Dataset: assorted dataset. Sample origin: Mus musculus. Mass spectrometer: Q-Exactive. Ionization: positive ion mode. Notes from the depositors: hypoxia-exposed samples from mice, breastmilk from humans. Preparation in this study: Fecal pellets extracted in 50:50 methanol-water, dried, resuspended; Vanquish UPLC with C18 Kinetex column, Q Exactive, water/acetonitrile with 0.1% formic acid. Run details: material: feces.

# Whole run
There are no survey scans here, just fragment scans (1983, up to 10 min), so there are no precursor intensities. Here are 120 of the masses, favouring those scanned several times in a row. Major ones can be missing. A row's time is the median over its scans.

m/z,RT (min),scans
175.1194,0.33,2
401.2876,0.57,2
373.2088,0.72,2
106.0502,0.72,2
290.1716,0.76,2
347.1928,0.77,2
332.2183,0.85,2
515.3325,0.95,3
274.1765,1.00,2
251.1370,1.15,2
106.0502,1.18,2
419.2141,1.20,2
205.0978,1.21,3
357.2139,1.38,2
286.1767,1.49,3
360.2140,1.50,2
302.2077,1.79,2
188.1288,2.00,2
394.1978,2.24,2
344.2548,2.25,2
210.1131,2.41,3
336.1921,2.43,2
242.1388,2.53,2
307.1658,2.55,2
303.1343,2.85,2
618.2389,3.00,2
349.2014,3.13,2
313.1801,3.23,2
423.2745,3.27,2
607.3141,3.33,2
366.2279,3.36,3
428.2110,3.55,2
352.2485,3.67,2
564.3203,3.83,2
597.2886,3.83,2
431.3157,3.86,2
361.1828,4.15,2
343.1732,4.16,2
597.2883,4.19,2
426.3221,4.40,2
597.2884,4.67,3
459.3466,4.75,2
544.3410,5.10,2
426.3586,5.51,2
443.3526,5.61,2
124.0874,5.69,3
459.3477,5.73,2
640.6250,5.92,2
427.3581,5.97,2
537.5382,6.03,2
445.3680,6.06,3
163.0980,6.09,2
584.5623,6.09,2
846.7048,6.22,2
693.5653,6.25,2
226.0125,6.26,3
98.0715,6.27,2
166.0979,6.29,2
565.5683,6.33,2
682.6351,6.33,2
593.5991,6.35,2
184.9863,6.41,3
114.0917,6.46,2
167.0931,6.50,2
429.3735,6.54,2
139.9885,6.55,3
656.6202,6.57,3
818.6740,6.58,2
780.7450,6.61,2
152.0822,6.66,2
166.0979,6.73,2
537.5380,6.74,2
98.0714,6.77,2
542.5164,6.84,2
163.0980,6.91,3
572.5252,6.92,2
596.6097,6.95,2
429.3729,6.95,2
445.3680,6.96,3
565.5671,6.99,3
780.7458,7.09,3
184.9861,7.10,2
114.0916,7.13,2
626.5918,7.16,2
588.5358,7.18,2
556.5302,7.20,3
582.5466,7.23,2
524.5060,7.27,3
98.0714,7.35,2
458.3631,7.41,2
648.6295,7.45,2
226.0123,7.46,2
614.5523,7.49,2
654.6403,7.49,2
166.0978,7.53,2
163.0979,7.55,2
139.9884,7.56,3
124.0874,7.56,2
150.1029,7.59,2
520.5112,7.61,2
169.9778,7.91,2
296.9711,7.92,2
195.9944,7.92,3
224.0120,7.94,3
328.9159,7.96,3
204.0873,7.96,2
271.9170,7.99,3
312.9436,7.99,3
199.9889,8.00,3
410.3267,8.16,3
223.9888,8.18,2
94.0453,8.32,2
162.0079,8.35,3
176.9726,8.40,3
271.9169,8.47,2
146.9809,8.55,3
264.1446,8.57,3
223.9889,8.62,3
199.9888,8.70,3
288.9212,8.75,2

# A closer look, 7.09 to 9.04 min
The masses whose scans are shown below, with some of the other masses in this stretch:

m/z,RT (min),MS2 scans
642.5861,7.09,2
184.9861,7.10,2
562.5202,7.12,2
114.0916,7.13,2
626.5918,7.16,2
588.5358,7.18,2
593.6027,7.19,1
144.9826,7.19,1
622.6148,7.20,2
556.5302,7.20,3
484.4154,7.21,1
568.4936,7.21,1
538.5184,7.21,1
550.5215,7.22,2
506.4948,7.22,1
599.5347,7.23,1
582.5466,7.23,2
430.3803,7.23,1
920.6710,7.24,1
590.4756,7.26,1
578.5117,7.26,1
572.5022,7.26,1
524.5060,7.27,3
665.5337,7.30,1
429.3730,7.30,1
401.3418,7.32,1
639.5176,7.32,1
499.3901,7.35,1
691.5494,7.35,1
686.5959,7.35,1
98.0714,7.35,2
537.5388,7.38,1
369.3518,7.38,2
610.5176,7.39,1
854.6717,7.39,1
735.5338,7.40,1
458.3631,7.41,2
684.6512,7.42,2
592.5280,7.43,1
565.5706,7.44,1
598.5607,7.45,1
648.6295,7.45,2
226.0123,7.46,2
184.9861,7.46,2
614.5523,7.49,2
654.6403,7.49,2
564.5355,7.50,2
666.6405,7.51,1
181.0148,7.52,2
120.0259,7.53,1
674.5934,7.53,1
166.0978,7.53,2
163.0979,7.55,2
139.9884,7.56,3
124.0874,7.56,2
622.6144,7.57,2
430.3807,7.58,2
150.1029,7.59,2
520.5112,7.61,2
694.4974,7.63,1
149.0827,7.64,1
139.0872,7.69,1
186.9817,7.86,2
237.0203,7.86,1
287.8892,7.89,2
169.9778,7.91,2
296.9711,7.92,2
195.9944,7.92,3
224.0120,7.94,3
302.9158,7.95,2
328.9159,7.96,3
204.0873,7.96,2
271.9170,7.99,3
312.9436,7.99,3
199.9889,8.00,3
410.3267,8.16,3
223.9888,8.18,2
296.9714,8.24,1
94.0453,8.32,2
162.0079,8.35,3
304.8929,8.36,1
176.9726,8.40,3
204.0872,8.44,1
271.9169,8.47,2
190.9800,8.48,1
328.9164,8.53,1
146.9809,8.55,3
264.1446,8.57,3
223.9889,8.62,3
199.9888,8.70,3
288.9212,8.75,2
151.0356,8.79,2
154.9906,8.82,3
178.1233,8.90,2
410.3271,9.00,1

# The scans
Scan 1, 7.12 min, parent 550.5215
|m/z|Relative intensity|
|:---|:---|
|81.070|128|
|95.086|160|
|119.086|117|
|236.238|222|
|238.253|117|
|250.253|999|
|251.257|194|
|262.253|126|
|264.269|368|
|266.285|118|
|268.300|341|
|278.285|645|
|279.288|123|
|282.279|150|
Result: Lipid: Cer 35:2;O2 (C35H67NO3, [M+H]+).
Assigned peaks: 81.070 C6H9+; 95.086 C7H11+; 119.086 C9H11+; 236.238 C16H30N+; 238.253 C16H32N+; 250.253 C17H32N+; 262.253 C18H32N+; 264.269 C18H34N+; 266.285 C18H36N+; 268.300 C18H38N+; 278.285 C19H36N+; 282.279 C18H36NO+

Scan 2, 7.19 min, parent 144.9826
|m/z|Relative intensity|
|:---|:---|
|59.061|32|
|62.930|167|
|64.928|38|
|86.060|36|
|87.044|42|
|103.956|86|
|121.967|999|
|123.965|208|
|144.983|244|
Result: Likely inorganic or metal-containing ion. (p = 0.80)

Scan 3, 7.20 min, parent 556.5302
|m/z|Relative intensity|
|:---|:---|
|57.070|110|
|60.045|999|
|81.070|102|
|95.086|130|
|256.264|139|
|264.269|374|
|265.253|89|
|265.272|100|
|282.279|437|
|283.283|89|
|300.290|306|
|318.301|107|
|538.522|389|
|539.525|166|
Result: Likely the lipid Cer 34:0;O3 (C34H69NO4, [M+H]+). (p = 0.71).
Assigned peaks: 57.070 C4H9+; 60.045 C2H6NO+; 81.070 C6H9+; 95.086 C7H11+; 256.264 C16H34NO+; 264.269 C18H34N+; 265.253 C18H33O+; 282.279 C18H36NO+; 300.290 C18H38NO2+; 318.301 C18H40NO3+; 538.522 C34H68NO3+ loss of H2O

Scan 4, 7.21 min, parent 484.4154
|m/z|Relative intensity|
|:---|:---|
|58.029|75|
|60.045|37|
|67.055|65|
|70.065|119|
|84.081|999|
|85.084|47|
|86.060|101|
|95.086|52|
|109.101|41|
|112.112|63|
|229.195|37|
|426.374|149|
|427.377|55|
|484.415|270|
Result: Tentative composition C32H54NO2+. (p = 0.74).
Assigned peaks: 58.029 C2H4NO+; 67.055 C5H7+; 70.065 C4H8N+; 84.081 C5H10N+; 86.060 C4H8NO+; 95.086 C7H11+; 109.101 C8H13+; 112.112 C7H14N+; 426.374 C29H48NO+ loss of C3H6O; 484.415 C32H54NO2+ (precursor)

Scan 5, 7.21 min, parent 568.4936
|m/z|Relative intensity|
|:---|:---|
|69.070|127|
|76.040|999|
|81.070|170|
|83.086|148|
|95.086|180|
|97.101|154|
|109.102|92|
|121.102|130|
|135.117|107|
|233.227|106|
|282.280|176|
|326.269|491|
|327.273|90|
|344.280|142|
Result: Composition C34H66NO5+; not identified further. (p = 1.00). Class: Carboxylic acids and derivatives.
Assigned peaks: 69.070 C5H9+; 76.040 C2H6NO2+; 81.070 C6H9+; 83.086 C6H11+; 95.086 C7H11+; 97.101 C7H13+; 109.102 C8H13+; 121.102 C9H13+; 135.117 C10H15+; 233.227 C17H29+; 282.280 C18H36NO+; 326.269 C19H36NO3+; 344.280 C19H38NO4+

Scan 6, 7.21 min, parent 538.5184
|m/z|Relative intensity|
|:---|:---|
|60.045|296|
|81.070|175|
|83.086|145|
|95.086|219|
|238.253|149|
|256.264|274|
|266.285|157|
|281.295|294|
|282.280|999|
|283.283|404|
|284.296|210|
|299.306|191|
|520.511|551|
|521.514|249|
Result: Comes out with scan 3, and the two masses fit one molecule, C34H69NO4, as [M+H]+ there and [M+H-H2O]+ here. So this ion is probably C34H68NO3+.
Assigned peaks: 60.045 C2H6NO+; 81.070 C6H9+; 83.086 C6H11+; 95.086 C7H11+; 238.253 C16H32N+; 256.264 C16H34NO+; 266.285 C18H36N+; 282.280 C18H36NO+; 284.296 C18H38NO+; 520.511 C34H66NO2+ loss of H2O

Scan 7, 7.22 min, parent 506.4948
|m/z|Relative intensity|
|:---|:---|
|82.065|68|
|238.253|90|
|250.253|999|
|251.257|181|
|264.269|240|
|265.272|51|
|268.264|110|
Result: Composition C33H64NO2+; not identified further. (p = 1.00). Class: Sphingolipids.
Assigned peaks: 82.065 C5H8N+; 238.253 C16H32N+; 250.253 C17H32N+; 264.269 C18H34N+; 268.264 C17H34NO+

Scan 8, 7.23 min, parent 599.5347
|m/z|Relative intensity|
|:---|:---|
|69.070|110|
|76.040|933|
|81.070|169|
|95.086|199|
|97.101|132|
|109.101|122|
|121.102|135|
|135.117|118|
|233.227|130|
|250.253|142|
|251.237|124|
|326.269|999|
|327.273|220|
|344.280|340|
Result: Ion C35H71N2O5+, likely [M+NH4]+ of C35H67NO5; structure open. (p = 0.93). Class: Carboxylic acids and derivatives.
Ranked candidates for C35H67NO5 [M+NH4]+: 0.11 CC(C)CCCCCCCCCCCCC(=O)OC(CCCCCCCCCCCC(C)C)CC(=O)NCC(=O)O (in silico); 0.09 2-(9-hexadecanoyloxyheptadecanoylamino)acetic acid, CCCCCCCCCCCCCCCC(=O)OC(CCCCCCCC)CCCCCCCC(=O)NCC(=O)O; 0.03 CCCCCCCCCCCCCCC(CC(=O)NCC(=O)O)OC(=O)CCCCCCCCCCCCC(C)C; 0.77 other
Assigned peaks: 69.070 C5H9+; 76.040 C2H6NO2+; 81.070 C6H9+; 95.086 C7H11+; 97.101 C7H13+; 109.101 C8H13+; 121.102 C9H13+; 135.117 C10H15+; 233.227 C17H29+; 250.253 C17H32N+; 251.237 C17H31O+; 326.269 C19H36NO3+; 344.280 C19H38NO4+

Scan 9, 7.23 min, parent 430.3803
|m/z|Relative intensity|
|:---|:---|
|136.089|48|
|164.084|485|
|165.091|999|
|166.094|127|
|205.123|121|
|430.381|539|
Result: No confident formula. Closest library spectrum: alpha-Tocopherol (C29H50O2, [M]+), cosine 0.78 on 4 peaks; too weak to name it.

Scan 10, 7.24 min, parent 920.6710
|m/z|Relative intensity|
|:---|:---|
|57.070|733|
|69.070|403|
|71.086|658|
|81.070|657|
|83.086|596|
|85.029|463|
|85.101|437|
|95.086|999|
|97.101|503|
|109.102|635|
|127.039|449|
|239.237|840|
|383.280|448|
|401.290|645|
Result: Fragments with one fitting formula: 127.039 C6H7O3+, 109.102 C8H13+, 97.101 C7H13+, 95.086 C7H11+, 85.101 C6H13+, 85.029 C4H5O2+, 83.086 C6H11+, 81.070 C6H9+, 71.086 C5H11+, 69.070 C5H9+, 57.070 C4H9+. No confident formula. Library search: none.

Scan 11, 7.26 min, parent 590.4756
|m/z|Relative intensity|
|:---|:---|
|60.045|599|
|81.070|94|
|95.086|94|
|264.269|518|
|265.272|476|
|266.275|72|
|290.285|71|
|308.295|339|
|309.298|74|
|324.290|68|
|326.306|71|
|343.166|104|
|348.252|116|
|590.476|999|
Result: Ion C34H65NNaO5+, likely [M+Na]+ of C34H65NO5; structure open. (p = 0.91). Class: Carboxylic acids and derivatives. This ion alone may not settle the call.
Assigned peaks: 60.045 C2H6NO+; 81.070 C6H9+; 95.086 C7H11+; 264.269 C18H34N+; 290.285 C20H36N+; 308.295 C20H38NO+; 324.290 C20H38NO2+; 326.306 C20H40NO2+; 348.252 C19H35NNaO3+; 590.476 C34H65NNaO5+ (precursor)

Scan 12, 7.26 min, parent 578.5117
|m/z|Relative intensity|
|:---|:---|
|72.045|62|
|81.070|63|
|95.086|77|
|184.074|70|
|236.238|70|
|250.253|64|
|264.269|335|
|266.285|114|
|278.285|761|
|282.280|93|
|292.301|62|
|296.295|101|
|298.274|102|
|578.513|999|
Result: Comes out with scan 3, and the two masses fit one molecule, C34H69NO4, as [M+H]+ there and [M+Na]+ here. Tentatively the lipid Cer 34:0;O3 (C34H69NO4, [M+Na]+). This ion alone may not settle the call. (p = 0.59).
Assigned peaks: 72.045 C3H6NO+; 81.070 C6H9+; 95.086 C7H11+; 236.238 C16H30N+; 250.253 C17H32N+; 264.269 C18H34N+; 266.285 C18H36N+; 278.285 C19H36N+; 282.280 C18H36NO+; 292.301 C20H38N+; 296.295 C19H38NO+; 298.274 C18H36NO2+; 578.513 C34H69NNaO4+ (precursor)

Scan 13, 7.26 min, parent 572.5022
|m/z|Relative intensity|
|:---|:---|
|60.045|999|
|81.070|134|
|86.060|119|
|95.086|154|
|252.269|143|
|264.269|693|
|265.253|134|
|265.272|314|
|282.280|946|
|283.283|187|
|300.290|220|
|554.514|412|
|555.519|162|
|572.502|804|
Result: Comes out with scan 1, and together they fit one molecule, C35H67NO3, as [M+H]+ there and [M+Na]+ here. Likely the lipid Cer 35:2;O2 (C35H67NO3, [M+Na]+). This ion alone may not settle the call. (p = 0.85).
Assigned peaks: 60.045 C2H6NO+; 81.070 C6H9+; 86.060 C4H8NO+; 95.086 C7H11+; 252.269 C17H34N+; 264.269 C18H34N+; 265.253 C18H33O+; 282.280 C18H36NO+; 300.290 C18H38NO2+; 572.502 C35H67NNaO3+ (precursor)

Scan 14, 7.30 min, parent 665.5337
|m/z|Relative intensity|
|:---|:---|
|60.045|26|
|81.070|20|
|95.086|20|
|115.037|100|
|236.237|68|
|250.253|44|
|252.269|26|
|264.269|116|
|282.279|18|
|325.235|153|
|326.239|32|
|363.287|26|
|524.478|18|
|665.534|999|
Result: Tentative composition C38H74NaO7+. This scan alone may not settle the call.

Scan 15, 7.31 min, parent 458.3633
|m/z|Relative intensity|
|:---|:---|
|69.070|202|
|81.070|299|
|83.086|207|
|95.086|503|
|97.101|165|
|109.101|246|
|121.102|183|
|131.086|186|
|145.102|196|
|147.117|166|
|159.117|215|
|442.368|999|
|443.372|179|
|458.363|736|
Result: Composition C29H48NO3+; not identified further. (p = 0.96).
Assigned peaks: 69.070 C5H9+; 81.070 C6H9+; 83.086 C6H11+; 95.086 C7H11+; 97.101 C7H13+; 109.101 C8H13+; 121.102 C9H13+; 131.086 C10H11+; 145.102 C11H13+; 147.117 C11H15+; 159.117 C12H15+; 458.363 C29H48NO3+ (precursor)

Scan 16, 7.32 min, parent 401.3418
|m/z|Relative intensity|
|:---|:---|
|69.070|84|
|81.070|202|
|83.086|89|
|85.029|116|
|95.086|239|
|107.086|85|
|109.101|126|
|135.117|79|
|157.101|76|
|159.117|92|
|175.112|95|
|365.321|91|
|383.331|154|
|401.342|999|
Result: Likely 7-Oxocholesterol, CC(C)CCCC(C)C1CCC2C3C(=O)C=C4CC(O)CCC4(C)C3CCC12C or a close isomer (C27H44O2, [M+H]+). (p = 0.75). Class: Steroids and steroid derivatives.
Ranked candidates for C27H44O2 [M+H]+: 0.45 7-Oxocholesterol, CC(C)CCCC(C)C1CCC2C3C(=O)C=C4CC(O)CCC4(C)C3CCC12C; 0.06 CC(C)CCCC(C)C1CCC2C3C(=O)C4OC45CCCCC5(C)C3CCC12C; 0.04 7-Dehydrocholesterol 5,6-oxide, CC(C)CCCC(C)C1CCC2C3=CC4OC45CC(O)CCC5(C)C3CCC21C; 0.45 other
Assigned peaks: 69.070 C5H9+; 81.070 C6H9+; 83.086 C6H11+; 85.029 C4H5O2+; 95.086 C7H11+; 107.086 C8H11+; 109.101 C8H13+; 135.117 C10H15+; 157.101 C12H13+; 159.117 C12H15+; 175.112 C12H15O+; 365.321 C27H41+ loss of 2 H2O; 383.331 C27H43O+ loss of H2O; 401.342 C27H45O2+ (precursor)

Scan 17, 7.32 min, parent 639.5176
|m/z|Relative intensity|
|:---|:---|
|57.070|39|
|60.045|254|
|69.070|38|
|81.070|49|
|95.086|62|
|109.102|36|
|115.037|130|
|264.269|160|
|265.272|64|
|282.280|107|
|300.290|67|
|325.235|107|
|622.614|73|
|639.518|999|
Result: Fragments with one fitting formula: 109.102 C8H13+, 95.086 C7H11+, 81.070 C6H9+, 69.070 C5H9+, 60.045 C2H6NO+, 57.070 C4H9+. No confident formula. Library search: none.

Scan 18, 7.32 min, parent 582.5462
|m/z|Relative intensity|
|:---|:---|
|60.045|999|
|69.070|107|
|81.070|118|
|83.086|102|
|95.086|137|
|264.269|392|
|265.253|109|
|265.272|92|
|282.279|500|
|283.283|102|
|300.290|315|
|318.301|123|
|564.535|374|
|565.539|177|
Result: Tentatively the lipid Cer 36:1;O3 (C36H71NO4, [M+H]+). (p = 0.63).
Assigned peaks: 60.045 C2H6NO+; 69.070 C5H9+; 81.070 C6H9+; 83.086 C6H11+; 95.086 C7H11+; 264.269 C18H34N+; 265.253 C18H33O+; 282.279 C18H36NO+; 300.290 C18H38NO2+; 318.301 C18H40NO3+; 564.535 C36H70NO3+ loss of H2O

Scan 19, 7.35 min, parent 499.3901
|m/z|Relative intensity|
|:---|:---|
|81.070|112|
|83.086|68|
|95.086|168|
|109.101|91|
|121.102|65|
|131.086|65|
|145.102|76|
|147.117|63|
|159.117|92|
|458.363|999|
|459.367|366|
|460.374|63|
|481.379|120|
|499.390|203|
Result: Composition C31H51N2O3+; not identified further. This ion alone may not settle the call. (p = 0.90).
Assigned peaks: 81.070 C6H9+; 83.086 C6H11+; 95.086 C7H11+; 109.101 C8H13+; 121.102 C9H13+; 131.086 C10H11+; 145.102 C11H13+; 147.117 C11H15+; 159.117 C12H15+; 458.363 C29H48NO3+ loss of C2H3N; 481.379 C31H49N2O2+ loss of H2O; 499.390 C31H51N2O3+ (precursor)

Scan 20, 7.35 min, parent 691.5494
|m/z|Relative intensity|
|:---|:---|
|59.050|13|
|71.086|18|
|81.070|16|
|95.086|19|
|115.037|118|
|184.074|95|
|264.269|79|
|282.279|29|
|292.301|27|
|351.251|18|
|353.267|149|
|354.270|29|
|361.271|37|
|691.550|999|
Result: Fragments with one fitting formula: 95.086 C7H11+, 81.070 C6H9+, 71.086 C5H11+, 59.050 C3H7O+. No confident formula. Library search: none.

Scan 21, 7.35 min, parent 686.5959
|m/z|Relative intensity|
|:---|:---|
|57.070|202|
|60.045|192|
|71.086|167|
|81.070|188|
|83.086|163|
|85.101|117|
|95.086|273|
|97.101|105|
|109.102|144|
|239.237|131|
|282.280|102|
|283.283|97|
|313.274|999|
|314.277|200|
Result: Ion C40H80NO7+, likely [M+NH4]+ of C40H76O7; structure open. (p = 0.84).
Assigned peaks: 57.070 C4H9+; 71.086 C5H11+; 81.070 C6H9+; 83.086 C6H11+; 85.101 C6H13+; 95.086 C7H11+; 97.101 C7H13+; 109.102 C8H13+; 239.237 C16H31O+; 282.280 C18H36NO+; 313.274 C19H37O3+

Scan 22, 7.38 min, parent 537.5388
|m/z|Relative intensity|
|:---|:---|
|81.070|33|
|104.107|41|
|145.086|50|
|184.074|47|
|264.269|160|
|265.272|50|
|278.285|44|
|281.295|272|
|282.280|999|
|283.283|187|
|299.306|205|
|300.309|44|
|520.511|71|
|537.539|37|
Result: Tentative composition C34H69N2O2+. (p = 0.63).
Ranked candidates for C34H68N2O2 [M+H]+: 0.33 N-[2-(hexadecanoylamino)ethyl]hexadecanamide, CCCCCCCCCCCCCCCC(=O)NCCNC(=O)CCCCCCCCCCCCCCC; 0.04 N-(2-aminoethyl)-N-hexadecanoylhexadecanamide, CCCCCCCCCCCCCCCC(=O)N(CCN)C(=O)CCCCCCCCCCCCCCC; 0.63 other
Assigned peaks: 104.107 C5H14NO+; 264.269 C18H34N+; 278.285 C19H36N+; 281.295 C18H37N2+; 282.280 C18H36NO+; 299.306 C18H39N2O+; 520.511 C34H66NO2+ loss of NH3; 537.539 C34H69N2O2+ (precursor)

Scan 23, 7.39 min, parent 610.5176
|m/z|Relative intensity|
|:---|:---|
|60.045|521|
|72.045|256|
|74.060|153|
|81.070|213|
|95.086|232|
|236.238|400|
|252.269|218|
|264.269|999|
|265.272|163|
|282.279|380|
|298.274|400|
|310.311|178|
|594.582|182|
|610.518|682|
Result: Likely the lipid Cer 38:4;O2 (C38H69NO3, [M+Na]+). This ion alone may not settle the call. (p = 0.77).
Assigned peaks: 60.045 C2H6NO+; 72.045 C3H6NO+; 74.060 C3H8NO+; 81.070 C6H9+; 95.086 C7H11+; 236.238 C16H30N+; 252.269 C17H34N+; 264.269 C18H34N+; 282.279 C18H36NO+; 298.274 C18H36NO2+; 310.311 C20H40NO+; 610.518 C38H69NNaO3+ (precursor)

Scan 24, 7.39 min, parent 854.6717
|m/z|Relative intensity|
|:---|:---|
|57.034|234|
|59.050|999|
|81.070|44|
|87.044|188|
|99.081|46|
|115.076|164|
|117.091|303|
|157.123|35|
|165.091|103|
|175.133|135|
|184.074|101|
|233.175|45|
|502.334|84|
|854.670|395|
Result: Likely the lipid HexCer 41:0;O4 (C47H93NO10, [M+Na]+). This ion alone may not settle the call. (p = 0.85).
Assigned peaks: 57.034 C3H5O+; 59.050 C3H7O+; 81.070 C6H9+; 87.044 C4H7O2+; 99.081 C6H11O+; 115.076 C6H11O2+; 117.091 C6H13O2+; 165.091 C10H13O2+; 175.133 C9H19O3+; 233.175 C12H25O4+; 502.334 C24H49NNaO8+; 854.670 C47H93NNaO10+ (precursor)

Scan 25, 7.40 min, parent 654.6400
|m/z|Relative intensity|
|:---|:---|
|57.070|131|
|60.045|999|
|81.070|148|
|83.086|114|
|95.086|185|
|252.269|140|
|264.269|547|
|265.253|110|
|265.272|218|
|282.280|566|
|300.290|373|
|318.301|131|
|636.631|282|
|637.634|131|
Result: Tentatively the lipid Cer 41:0;O3 (C41H83NO4, [M+H]+). (p = 0.58).
Assigned peaks: 57.070 C4H9+; 60.045 C2H6NO+; 81.070 C6H9+; 83.086 C6H11+; 95.086 C7H11+; 252.269 C17H34N+; 264.269 C18H34N+; 265.253 C18H33O+; 282.280 C18H36NO+; 300.290 C18H38NO2+; 318.301 C18H40NO3+; 636.631 C41H82NO3+ loss of H2O

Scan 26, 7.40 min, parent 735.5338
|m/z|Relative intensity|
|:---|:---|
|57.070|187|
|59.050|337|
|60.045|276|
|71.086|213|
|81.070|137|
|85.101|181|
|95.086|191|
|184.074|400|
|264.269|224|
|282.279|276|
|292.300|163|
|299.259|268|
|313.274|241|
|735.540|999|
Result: Fragments with one fitting formula: 95.086 C7H11+, 85.101 C6H13+, 81.070 C6H9+, 71.086 C5H11+, 60.045 C2H6NO+, 59.050 C3H7O+, 57.070 C4H9+. No confident formula. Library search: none.

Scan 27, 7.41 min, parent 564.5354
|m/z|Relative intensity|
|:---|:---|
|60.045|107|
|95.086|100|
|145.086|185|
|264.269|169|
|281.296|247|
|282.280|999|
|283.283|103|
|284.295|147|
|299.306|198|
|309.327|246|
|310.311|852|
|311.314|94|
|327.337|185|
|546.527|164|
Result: Ion C36H70NO3+, likely [M+H]+ of C36H69NO3; structure open. (p = 0.92). Class: Sphingolipids.
Assigned peaks: 60.045 C2H6NO+; 95.086 C7H11+; 145.086 C7H13O3+; 264.269 C18H34N+; 282.280 C18H36NO+; 284.295 C18H38NO+; 310.311 C20H40NO+; 546.527 C36H68NO2+ loss of H2O

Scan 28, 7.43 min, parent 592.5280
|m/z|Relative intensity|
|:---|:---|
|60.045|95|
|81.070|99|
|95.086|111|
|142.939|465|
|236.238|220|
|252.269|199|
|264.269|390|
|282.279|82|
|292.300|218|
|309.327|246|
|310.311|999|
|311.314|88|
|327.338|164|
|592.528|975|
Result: Likely the lipid Cer 35:0;O3 (C35H71NO4, [M+Na]+). This ion alone may not settle the call. (p = 0.85).
Assigned peaks: 60.045 C2H6NO+; 81.070 C6H9+; 95.086 C7H11+; 236.238 C16H30N+; 252.269 C17H34N+; 264.269 C18H34N+; 282.279 C18H36NO+; 292.300 C20H38N+; 310.311 C20H40NO+; 592.528 C35H71NNaO4+ (precursor)

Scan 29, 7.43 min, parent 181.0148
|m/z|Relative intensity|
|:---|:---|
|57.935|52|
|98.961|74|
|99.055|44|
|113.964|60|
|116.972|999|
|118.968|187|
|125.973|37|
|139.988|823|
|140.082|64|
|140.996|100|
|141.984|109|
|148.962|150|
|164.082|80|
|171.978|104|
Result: Likely inorganic or metal-containing ion. (p = 0.80)

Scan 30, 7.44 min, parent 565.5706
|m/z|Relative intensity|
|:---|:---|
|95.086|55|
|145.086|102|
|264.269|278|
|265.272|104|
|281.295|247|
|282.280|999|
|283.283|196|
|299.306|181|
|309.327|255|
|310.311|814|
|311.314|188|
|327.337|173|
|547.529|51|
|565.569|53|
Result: Likely N-[2-(hexadecanoylamino)ethyl]octadecanamide, CCCCCCCCCCCCCCCCCC(=O)NCCNC(=O)CCCCCCCCCCCCCCC or a close isomer (C36H72N2O2, [M+H]+). (p = 0.71).
Assigned peaks: 95.086 C7H11+; 264.269 C18H34N+; 281.295 C18H37N2+; 282.280 C18H36NO+; 299.306 C18H39N2O+; 309.327 C20H41N2+; 310.311 C20H40NO+; 327.337 C20H43N2O+; 565.569 C36H73N2O2+ (precursor)

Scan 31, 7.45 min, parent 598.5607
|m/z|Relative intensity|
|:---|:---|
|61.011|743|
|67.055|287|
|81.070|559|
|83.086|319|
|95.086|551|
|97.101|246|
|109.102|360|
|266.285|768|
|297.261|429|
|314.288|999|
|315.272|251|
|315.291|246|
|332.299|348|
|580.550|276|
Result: Tentative composition C37H76NO2S+. (p = 0.62).
Assigned peaks: 61.011 C2H5S+; 67.055 C5H7+; 81.070 C6H9+; 83.086 C6H11+; 95.086 C7H11+; 97.101 C7H13+; 109.102 C8H13+; 266.285 C18H36N+; 297.261 C19H37S+; 314.288 C19H40NS+; 315.272 C19H39OS+; 332.299 C19H42NOS+; 580.550 C37H74NOS+ loss of H2O

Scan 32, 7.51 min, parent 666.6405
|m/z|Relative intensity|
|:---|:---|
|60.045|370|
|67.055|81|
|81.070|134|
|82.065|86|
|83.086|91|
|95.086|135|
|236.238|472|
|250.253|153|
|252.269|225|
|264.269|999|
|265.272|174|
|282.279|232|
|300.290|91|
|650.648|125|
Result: Composition C42H84NO4+; not identified further. (p = 1.00).
Assigned peaks: 60.045 C2H6NO+; 67.055 C5H7+; 81.070 C6H9+; 82.065 C5H8N+; 83.086 C6H11+; 95.086 C7H11+; 236.238 C16H30N+; 250.253 C17H32N+; 252.269 C17H34N+; 264.269 C18H34N+; 282.279 C18H36NO+; 300.290 C18H38NO2+

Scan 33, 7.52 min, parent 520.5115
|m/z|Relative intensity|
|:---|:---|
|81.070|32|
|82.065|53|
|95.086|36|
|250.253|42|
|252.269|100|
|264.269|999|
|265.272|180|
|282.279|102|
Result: Composition C34H66NO2+; not identified further. (p = 1.00). Class: Sphingolipids.
Assigned peaks: 82.065 C5H8N+; 250.253 C17H32N+; 252.269 C17H34N+; 264.269 C18H34N+; 282.279 C18H36NO+

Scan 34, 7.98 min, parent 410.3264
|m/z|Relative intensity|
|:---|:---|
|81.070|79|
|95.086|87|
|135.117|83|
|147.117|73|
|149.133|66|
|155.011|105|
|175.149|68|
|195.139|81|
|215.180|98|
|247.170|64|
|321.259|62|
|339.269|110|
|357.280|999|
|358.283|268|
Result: Ion C24H44NO4+, likely [M+NH4]+ of C24H40O4; structure open. (p = 0.98). Class: Steroids and steroid derivatives.
Ranked candidates for C24H40O4 [M+NH4]+: 0.26 Deoxycholic acid, CC(CCC(=O)O)C1CCC2C3CCC4CC(O)CCC4(C)C3CC(O)C12C; 0.10 Hyodeoxycholic acid, CC(CCC(=O)O)C1CCC2C3CC(O)C4CC(O)CCC4(C)C3CCC12C; 0.09 CC(CCC(=O)O)C1CCC2C3CCC4CC(O)CCC4(C)C3C(O)CC12C; 0.09 CC(CCC(=O)O)C1CCC2C3CCC4CCC(O)C(O)C4(C)C3CCC12C; 0.08 ChenoDeoxyCholic acid, CC(CCC(=O)O)C1CCC2C3C(O)CC4CC(O)CCC4(C)C3CCC12C; 0.38 other
Assigned peaks: 81.070 C6H9+; 95.086 C7H11+; 135.117 C10H15+; 147.117 C11H15+; 149.133 C11H17+; 175.149 C13H19+; 195.139 C12H19O2+; 215.180 C16H23+; 321.259 C24H33+; 339.269 C24H35O+; 357.280 C24H37O2+ loss of 2 H2O + NH3

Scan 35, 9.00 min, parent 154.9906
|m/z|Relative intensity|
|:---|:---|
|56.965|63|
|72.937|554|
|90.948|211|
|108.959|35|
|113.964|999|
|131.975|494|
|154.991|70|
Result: Likely inorganic or metal-containing ion. (p = 0.80)

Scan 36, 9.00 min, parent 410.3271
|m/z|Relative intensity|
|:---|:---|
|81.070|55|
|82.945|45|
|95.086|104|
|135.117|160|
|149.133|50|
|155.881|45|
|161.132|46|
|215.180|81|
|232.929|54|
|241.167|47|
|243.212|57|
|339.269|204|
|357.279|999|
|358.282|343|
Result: Likely Deoxycholic acid, CC(CCC(=O)O)C1CCC2C3CCC4CC(O)CCC4(C)C3CC(O)C12C or a close isomer (C24H40O4, [M+NH4]+). (p = 0.79). Class: Steroids and steroid derivatives.
Ranked candidates for C24H40O4 [M+NH4]+: 0.30 Deoxycholic acid, CC(CCC(=O)O)C1CCC2C3CCC4CC(O)CCC4(C)C3CC(O)C12C; 0.08 Hyodeoxycholic acid, CC(CCC(=O)O)C1CCC2C3CC(O)C4CC(O)CCC4(C)C3CCC12C; 0.08 ChenoDeoxyCholic acid, CC(CCC(=O)O)C1CCC2C3C(O)CC4CC(O)CCC4(C)C3CCC12C; 0.04 CC(CCC(=O)O)C1CCC2C3CCC4CC(O)CCC4(C)C3C(O)CC12C; 0.04 11beta,12beta-Dihydroxy-5beta-cholan-24-oic Acid, CC(CCC(=O)O)C1CCC2C3CCC4CCCCC4(C)C3C(O)C(O)C12C; 0.46 other
Assigned peaks: 81.070 C6H9+; 95.086 C7H11+; 135.117 C10H15+; 149.133 C11H17+; 161.132 C12H17+; 215.180 C16H23+; 339.269 C24H35O+; 357.279 C24H37O2+ loss of 2 H2O + NH3

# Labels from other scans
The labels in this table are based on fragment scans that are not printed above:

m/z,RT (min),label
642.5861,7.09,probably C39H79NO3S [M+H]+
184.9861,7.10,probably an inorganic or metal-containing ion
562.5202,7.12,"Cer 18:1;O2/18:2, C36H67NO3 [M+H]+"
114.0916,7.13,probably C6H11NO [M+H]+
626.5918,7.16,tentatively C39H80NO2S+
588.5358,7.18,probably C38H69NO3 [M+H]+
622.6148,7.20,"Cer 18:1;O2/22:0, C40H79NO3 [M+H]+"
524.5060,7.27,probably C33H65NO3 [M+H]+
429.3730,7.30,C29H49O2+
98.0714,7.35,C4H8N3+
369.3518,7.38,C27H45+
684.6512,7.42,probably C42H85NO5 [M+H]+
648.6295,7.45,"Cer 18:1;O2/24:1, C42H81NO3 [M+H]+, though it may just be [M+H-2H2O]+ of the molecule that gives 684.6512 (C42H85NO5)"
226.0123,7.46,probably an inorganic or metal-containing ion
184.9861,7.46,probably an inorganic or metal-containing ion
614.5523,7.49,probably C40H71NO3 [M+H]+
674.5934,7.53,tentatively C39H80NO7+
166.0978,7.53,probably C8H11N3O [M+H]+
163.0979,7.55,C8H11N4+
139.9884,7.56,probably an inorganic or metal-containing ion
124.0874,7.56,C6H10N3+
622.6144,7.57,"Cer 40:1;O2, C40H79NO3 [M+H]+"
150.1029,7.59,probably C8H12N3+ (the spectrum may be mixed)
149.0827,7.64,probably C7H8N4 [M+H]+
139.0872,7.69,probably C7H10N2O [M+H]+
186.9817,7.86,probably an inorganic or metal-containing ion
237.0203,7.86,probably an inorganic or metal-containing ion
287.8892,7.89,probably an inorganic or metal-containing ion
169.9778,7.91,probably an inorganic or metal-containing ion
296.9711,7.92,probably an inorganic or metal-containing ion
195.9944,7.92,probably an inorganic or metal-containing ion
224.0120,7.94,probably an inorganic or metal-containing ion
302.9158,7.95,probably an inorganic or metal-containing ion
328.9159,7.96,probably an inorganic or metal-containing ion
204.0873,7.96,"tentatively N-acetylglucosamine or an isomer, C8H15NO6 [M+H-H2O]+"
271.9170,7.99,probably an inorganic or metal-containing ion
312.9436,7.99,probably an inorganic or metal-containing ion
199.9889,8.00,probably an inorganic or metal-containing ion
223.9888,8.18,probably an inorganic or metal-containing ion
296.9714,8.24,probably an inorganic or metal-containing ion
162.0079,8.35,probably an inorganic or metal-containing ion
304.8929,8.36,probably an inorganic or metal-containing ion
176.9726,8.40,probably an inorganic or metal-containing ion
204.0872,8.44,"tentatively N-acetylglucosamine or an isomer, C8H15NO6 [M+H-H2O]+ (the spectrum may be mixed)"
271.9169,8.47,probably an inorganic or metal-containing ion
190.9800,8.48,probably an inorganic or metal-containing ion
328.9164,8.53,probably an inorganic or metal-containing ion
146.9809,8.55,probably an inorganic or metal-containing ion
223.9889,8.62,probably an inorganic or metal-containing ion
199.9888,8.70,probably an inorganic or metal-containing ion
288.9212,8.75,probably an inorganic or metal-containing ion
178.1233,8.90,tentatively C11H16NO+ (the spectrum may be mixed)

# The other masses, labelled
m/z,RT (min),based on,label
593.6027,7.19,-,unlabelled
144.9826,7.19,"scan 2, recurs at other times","probably an inorganic or metal-containing ion (perhaps background, or a peak's tail)"
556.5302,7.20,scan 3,"likely Cer 34:0;O3, C34H69NO4 [M+H]+"
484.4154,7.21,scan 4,tentatively C32H54NO2+
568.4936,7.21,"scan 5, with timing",probably [M+H]+ of the molecule that gives 590.4756 (C34H65NO5)
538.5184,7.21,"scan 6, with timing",probably [M+H-H2O]+ of the molecule that gives 556.5302 (likely Cer 34:0;O3)
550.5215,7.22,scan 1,"Cer 35:2;O2, C35H67NO3 [M+H]+"
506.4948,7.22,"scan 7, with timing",probably [M+H-H2O]+ of the molecule that gives 524.5060 (C33H65NO3)
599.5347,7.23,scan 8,probably C35H67NO5 [M+NH4]+
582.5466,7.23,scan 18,"tentatively Cer 36:1;O3, C36H71NO4 [M+H]+"
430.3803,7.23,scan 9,unlabelled
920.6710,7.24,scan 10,unlabelled
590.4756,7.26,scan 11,probably C34H65NO5 [M+Na]+
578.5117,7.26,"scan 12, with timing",probably [M+Na]+ of the molecule that gives 556.5302 (likely Cer 34:0;O3)
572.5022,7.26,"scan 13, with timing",probably [M+Na]+ of the molecule that gives 550.5215 (Cer 35:2;O2)
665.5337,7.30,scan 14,tentatively C38H74NaO7+
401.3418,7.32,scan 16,"likely 7-Oxocholesterol or an isomer, C27H44O2 [M+H]+"
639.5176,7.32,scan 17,unlabelled
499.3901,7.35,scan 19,probably C31H51N2O3+
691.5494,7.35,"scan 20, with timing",probably [M+Na]+ of the molecule that gives 686.5959 (C40H76O7)
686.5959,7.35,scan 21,probably C40H76O7 [M+NH4]+
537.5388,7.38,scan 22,tentatively C34H69N2O2+
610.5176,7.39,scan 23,"likely Cer 38:4;O2, C38H69NO3 [M+Na]+"
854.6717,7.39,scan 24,"likely HexCer 41:0;O4, C47H93NO10 [M+Na]+"
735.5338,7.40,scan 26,unlabelled
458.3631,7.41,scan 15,C29H48NO3+
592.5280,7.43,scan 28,"likely Cer 35:0;O3, C35H71NO4 [M+Na]+"
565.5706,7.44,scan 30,"likely N-[2-(hexadecanoylamino)ethyl]octadecanamide or an isomer, C36H72N2O2 [M+H]+, usually a lab contaminant"
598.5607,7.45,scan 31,tentatively C37H76NO2S+
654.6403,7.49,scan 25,"tentatively Cer 41:0;O3, C41H83NO4 [M+H]+"
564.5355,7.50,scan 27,probably C36H69NO3 [M+H]+
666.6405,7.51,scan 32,C42H84NO4+
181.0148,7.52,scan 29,probably an inorganic or metal-containing ion
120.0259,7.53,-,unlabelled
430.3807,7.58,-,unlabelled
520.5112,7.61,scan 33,C34H66NO2+
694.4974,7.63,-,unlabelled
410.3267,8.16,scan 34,probably C24H40O4 [M+NH4]+
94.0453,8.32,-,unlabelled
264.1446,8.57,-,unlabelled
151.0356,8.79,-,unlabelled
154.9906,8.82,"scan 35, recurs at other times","probably an inorganic or metal-containing ion (perhaps background, or a peak's tail)"
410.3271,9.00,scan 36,"likely Deoxycholic acid or an isomer, C24H40O4 [M+NH4]+"

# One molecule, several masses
- At 7.20 min, 3 masses probably come from one molecule, likely Cer 34:0;O3 (C34H69NO4): 556.5302 [M+H]+, 578.5117 [M+Na]+ and 538.5184 [M+H-H2O]+.
- At 7.22 min, 2 masses probably come from one molecule, Cer 35:2;O2 (C35H67NO3): 550.5215 [M+H]+ and 572.5022 [M+Na]+.
- At 7.26 min, 2 masses probably come from one molecule, C34H65NO5: 590.4756 [M+Na]+ and 568.4936 [M+H]+.
- At 7.27 min, 2 masses probably come from one molecule, C33H65NO3: 524.5060 [M+H]+ and 506.4948 [M+H-H2O]+.
- At 7.35 min, 2 masses probably come from one molecule, C40H76O7: 686.5959 [M+NH4]+ and 691.5494 [M+Na]+.